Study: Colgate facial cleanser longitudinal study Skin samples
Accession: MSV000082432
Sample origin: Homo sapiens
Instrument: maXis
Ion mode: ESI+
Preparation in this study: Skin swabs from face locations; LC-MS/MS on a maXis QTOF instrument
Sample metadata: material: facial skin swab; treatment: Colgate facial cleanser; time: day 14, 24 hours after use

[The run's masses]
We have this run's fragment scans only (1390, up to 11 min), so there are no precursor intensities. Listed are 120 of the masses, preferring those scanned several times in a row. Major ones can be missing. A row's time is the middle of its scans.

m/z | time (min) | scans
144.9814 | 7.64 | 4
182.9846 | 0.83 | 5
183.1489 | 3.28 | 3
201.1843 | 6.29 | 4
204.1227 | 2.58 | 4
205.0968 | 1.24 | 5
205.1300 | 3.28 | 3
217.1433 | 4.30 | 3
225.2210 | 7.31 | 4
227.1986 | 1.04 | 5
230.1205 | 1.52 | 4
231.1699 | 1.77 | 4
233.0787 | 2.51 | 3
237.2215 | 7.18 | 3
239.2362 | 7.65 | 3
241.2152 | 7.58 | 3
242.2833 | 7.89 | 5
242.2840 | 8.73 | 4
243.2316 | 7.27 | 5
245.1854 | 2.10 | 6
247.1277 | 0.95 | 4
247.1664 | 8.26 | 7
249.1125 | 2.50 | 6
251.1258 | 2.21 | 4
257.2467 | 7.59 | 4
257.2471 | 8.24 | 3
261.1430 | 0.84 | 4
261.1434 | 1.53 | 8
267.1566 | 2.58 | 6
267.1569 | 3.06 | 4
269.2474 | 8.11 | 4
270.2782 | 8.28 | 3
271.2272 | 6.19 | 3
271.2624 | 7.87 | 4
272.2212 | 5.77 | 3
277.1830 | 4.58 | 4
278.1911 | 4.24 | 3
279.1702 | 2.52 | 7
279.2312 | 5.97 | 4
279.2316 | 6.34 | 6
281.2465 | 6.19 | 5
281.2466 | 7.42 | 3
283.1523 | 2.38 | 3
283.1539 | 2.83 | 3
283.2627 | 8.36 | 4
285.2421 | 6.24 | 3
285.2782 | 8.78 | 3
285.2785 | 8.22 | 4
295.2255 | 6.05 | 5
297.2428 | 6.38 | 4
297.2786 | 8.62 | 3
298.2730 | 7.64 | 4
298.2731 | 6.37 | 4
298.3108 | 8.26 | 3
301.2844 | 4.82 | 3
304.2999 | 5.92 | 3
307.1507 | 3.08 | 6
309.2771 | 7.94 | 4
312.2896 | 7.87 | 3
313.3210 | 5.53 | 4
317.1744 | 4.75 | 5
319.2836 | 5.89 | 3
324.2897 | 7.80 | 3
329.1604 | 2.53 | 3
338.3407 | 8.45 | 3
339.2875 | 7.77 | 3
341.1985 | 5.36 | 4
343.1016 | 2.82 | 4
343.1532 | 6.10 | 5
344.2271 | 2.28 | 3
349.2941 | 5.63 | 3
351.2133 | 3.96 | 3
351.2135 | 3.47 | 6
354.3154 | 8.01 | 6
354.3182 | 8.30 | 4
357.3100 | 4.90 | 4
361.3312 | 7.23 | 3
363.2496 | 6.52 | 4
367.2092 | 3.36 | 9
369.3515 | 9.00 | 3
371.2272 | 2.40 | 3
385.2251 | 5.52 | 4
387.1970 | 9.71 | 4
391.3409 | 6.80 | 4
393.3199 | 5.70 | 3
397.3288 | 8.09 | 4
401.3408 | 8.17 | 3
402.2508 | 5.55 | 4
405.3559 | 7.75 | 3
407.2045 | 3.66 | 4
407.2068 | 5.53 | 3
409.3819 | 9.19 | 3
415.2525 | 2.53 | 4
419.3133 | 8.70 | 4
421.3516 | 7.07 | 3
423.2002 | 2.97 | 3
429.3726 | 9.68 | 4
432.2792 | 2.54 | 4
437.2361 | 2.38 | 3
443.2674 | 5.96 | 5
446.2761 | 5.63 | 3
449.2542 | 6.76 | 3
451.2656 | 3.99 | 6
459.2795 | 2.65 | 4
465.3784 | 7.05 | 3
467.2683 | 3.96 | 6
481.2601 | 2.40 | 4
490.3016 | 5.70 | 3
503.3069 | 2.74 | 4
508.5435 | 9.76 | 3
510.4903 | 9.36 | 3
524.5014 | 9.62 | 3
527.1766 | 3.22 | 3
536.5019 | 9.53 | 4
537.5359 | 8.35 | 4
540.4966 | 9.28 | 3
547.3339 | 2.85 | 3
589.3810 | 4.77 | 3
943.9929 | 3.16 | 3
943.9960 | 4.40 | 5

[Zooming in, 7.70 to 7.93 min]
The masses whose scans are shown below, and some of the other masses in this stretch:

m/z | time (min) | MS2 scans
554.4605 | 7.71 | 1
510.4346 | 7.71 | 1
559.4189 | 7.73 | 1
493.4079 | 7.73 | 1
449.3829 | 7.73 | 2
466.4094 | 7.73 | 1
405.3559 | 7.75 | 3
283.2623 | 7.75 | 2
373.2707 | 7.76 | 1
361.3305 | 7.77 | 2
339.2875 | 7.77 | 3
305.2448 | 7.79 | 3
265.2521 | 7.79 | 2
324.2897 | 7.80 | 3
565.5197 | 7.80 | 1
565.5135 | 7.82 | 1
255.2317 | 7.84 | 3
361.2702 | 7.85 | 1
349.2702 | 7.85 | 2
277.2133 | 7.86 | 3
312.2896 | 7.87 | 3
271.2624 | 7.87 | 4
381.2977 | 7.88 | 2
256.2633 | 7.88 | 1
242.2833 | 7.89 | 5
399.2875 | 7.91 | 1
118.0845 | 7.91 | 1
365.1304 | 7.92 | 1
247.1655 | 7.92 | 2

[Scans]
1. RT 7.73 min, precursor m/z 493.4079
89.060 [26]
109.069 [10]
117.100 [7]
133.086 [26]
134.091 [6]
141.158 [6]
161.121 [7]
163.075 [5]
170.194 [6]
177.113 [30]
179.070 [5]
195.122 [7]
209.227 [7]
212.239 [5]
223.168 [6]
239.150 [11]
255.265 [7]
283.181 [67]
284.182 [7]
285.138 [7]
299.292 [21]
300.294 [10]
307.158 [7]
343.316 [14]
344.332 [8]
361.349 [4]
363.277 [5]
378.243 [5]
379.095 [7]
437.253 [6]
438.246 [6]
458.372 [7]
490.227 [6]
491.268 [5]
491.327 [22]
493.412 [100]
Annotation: Best ion formula, uncertain: C27H57O7+.

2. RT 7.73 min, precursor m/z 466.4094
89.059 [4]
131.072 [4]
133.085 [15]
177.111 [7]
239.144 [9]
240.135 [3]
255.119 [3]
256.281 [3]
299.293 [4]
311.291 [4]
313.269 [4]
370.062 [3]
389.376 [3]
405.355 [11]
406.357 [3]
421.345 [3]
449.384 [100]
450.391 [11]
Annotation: [M+NH4]+ of C25H52O6; a weak lead is CCCCCCCCCCCCCCCOCCOCCOCCOCCOCCO or something close to it. Class: Organooxygen compounds.
Assigned peaks: 405.355 C23H49O5+ (C2H7NO lost); 449.384 C25H53O6+ (NH3 lost)

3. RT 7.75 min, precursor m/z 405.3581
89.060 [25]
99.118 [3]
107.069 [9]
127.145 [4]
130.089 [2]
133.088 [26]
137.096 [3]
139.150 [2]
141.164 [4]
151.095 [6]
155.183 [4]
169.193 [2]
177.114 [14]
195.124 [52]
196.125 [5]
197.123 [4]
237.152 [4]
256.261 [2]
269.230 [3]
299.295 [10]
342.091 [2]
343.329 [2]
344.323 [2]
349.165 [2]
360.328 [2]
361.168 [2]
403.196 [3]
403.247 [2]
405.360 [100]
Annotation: C23H49O5+; most likely C23H48O5 as [M+H]+. No structure assigned. A better scan would help confirm this.
Assigned peaks: 99.118 C7H15+; 107.069 C4H11O3+; 137.096 C9H13O+; 141.164 C10H21+; 195.124 C8H19O5+; 299.295 C19H39O2+; 405.360 C23H49O5+ precursor

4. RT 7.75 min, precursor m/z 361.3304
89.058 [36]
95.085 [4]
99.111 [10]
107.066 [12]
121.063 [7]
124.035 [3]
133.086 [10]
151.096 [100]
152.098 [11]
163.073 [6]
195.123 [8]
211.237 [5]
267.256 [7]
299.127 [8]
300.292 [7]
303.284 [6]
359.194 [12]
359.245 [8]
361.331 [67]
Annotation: [M+H]+ of C21H44O4; a weak lead is 2-[2-(2-pentadecoxyethoxy)ethoxy]ethanol, CCCCCCCCCCCCCCCOCCOCCOCCO or something close to it. A better scan would help confirm this.
Assigned peaks: 95.085 C7H11+; 151.096 C6H15O4+; 361.331 C21H45O4+ precursor

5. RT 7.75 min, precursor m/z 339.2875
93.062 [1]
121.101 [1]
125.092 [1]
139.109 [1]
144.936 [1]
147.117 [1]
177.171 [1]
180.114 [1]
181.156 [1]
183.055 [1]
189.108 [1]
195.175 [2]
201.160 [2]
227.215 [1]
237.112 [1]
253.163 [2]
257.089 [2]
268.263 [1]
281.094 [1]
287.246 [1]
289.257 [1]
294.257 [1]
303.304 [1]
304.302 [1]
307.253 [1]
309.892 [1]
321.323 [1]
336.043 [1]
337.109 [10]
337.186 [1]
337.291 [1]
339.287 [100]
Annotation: Best ion formula, uncertain: C21H39O3+. A better scan would help confirm this.

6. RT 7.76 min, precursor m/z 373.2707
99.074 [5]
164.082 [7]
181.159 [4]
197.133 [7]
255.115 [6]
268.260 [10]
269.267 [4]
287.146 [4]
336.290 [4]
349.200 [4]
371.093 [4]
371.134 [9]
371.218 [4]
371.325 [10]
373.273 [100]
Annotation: The ion is C22H38NaO3+. Another ion of the same compound would help confirm this.

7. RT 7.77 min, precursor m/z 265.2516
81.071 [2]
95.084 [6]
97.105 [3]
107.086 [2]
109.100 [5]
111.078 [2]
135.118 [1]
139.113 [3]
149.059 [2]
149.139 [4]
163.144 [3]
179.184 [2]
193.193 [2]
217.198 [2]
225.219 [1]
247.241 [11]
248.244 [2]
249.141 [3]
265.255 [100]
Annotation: Neutral losses: H2O to 247.241. Low-mass fragments fit 139.113 C9H15O+, 135.118 C10H15+, 107.086 C8H11+. Formula: undetermined. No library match.

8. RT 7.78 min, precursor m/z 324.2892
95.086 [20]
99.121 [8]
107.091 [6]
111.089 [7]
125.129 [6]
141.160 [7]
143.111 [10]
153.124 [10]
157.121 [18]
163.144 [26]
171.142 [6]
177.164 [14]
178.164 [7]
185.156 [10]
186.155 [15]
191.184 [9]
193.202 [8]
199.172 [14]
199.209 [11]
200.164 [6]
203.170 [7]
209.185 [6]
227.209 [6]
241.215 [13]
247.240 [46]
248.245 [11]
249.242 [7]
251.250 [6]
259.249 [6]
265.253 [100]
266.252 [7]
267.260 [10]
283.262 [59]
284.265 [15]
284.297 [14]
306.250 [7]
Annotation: Best ion formula, uncertain: C20H38NO2+.
Assigned peaks: 95.086 C7H11+; 157.121 C9H17O2+; 177.164 C13H21+; 200.164 C11H22NO2+; 241.215 C15H29O2+ (C5H9N lost); 247.240 C18H31+ (C2H7NO2 lost); 265.253 C18H33O+ (C2H5NO lost); 283.262 C18H35O2+ (C2H3N lost)

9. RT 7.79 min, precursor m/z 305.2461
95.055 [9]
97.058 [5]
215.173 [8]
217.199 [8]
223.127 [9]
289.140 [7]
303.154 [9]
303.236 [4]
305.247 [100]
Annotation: Best ion formula, uncertain: C20H33O2+. A better scan would help confirm this.

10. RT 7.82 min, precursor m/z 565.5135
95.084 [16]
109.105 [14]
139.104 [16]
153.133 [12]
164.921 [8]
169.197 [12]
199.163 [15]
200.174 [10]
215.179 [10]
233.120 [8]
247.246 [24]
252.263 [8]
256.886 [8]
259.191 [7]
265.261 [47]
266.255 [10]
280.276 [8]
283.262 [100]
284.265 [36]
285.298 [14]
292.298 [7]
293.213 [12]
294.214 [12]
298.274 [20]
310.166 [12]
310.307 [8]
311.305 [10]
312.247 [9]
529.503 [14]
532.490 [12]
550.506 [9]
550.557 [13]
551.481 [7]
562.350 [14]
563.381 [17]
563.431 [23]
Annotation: The ion is C36H69O4+. A better scan would help confirm this. Some main peaks are unassigned, so the spectrum may be mixed.

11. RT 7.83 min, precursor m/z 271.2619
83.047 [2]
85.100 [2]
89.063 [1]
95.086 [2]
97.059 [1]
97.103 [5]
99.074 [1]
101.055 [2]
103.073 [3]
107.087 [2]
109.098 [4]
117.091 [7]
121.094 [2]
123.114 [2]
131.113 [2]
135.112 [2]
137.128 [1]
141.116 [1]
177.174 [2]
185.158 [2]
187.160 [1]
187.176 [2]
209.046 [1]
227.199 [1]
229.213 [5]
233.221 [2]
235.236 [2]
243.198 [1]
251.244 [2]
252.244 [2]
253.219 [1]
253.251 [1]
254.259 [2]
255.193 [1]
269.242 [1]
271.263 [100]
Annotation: The ion is C17H35O2+.

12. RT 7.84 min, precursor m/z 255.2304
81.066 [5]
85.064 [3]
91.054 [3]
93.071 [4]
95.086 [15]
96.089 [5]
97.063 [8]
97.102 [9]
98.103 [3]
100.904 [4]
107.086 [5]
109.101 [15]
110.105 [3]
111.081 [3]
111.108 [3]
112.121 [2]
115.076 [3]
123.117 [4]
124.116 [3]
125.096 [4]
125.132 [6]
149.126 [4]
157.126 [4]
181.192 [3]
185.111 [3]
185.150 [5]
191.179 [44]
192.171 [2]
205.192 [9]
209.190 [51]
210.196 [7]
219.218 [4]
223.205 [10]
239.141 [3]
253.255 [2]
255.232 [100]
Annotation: A weak lead: FA 14:1 ethyl ester, C16H30O2, [M+H]+.
Assigned peaks: 85.064 C5H9O+; 91.054 C7H7+; 95.086 C7H11+; 97.102 C7H13+; 107.086 C8H11+; 109.101 C8H13+; 111.081 C7H11O+; 115.076 C6H11O2+; 123.117 C9H15+; 125.096 C8H13O+; 125.132 C9H17+; 191.179 C14H23+; 209.190 C14H25O+ (C2H6O lost); 223.205 C15H27O+ (CH4O lost); 255.232 C16H31O2+ precursor

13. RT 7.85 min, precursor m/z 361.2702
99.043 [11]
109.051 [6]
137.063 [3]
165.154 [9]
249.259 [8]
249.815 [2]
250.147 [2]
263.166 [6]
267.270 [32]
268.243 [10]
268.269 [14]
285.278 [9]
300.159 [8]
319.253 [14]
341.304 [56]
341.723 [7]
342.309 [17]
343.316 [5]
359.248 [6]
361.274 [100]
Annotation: Best ion formula, uncertain: C21H38NaO3+. Another ion of the same compound would help confirm this.

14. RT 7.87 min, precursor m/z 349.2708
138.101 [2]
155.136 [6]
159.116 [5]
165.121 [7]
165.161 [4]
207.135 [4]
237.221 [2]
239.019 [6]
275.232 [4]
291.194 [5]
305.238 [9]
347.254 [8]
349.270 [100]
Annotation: Best ion formula, uncertain: C22H37O3+. A better scan would help confirm this.

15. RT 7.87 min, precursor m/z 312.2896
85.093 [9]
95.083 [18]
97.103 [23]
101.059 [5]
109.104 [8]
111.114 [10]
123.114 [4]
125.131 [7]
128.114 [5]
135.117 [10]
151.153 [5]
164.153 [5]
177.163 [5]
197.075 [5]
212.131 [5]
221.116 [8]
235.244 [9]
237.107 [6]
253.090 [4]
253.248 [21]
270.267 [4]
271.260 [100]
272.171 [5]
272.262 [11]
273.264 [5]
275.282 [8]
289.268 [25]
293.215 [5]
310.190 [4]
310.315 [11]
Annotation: The ion is C19H38NO2+. A better scan would help confirm this. Some main peaks are unassigned, so the spectrum may be mixed.

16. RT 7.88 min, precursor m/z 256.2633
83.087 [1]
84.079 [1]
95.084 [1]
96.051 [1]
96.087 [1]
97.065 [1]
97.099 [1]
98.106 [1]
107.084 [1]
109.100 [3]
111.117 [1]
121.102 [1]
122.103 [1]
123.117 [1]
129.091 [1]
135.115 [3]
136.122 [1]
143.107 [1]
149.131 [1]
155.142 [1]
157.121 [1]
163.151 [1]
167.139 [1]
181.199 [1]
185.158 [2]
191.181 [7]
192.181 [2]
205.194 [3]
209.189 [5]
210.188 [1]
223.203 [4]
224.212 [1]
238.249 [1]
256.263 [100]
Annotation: Best ion formula, uncertain: C16H34NO+. A better scan would help confirm this.

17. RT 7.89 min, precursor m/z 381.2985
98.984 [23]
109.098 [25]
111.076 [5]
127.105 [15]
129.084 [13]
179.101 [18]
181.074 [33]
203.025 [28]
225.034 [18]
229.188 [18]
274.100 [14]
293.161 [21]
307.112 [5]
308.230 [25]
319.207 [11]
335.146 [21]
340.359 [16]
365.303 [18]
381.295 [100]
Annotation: The ion is C21H42NaO4+. Another ion of the same compound would help confirm this.

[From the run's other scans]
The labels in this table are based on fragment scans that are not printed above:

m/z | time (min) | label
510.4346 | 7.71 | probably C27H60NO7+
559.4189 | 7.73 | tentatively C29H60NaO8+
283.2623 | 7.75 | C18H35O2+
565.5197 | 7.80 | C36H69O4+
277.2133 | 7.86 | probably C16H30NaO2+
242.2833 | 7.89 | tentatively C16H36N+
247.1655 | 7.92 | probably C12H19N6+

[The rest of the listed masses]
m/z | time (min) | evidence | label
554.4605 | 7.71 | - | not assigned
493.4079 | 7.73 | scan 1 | tentatively C27H57O7+
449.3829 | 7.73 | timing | probably [M+H]+ of the molecule that gives 466.4094 (tentatively CCCCCCCCCCCCCCCOCCOCCOCCOCCOCCO or an isomer), usually a lab contaminant
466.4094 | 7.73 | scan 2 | tentatively CCCCCCCCCCCCCCCOCCOCCOCCOCCOCCO or an isomer, C25H52O6 [M+NH4]+, usually a lab contaminant
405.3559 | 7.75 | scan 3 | probably C23H48O5 [M+H]+
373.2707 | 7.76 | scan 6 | probably C22H38NaO3+
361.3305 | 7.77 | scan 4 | tentatively 2-[2-(2-pentadecoxyethoxy)ethoxy]ethanol or an isomer, C21H44O4 [M+H]+, usually a lab contaminant
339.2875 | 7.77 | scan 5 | tentatively C21H39O3+
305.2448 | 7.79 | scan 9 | tentatively C20H33O2+
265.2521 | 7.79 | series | likely a PEG-type polymer or detergent, in a series with steps of C2H4O
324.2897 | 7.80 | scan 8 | tentatively C20H38NO2+
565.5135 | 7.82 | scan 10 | probably C36H69O4+ (the spectrum may be mixed)
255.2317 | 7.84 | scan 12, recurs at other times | tentatively FA 14:1 ethyl ester, C16H30O2 [M+H]+ (perhaps background, or a peak's tail)
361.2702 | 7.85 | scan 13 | tentatively C21H38NaO3+
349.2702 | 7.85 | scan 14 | tentatively C22H37O3+
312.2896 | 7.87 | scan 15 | probably C19H38NO2+ (the spectrum may be mixed)
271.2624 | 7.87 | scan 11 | probably C17H35O2+
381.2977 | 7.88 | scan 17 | probably C21H42NaO4+
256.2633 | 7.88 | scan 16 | tentatively C16H34NO+
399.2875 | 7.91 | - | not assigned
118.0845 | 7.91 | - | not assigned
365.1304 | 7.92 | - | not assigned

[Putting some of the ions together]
- At 7.73 min, 2 masses probably come from one molecule, tentatively CCCCCCCCCCCCCCCOCCOCCOCCOCCOCCO or an isomer (C25H52O6), usually a lab contaminant: 466.4094 [M+NH4]+ and 449.3829 [M+H]+.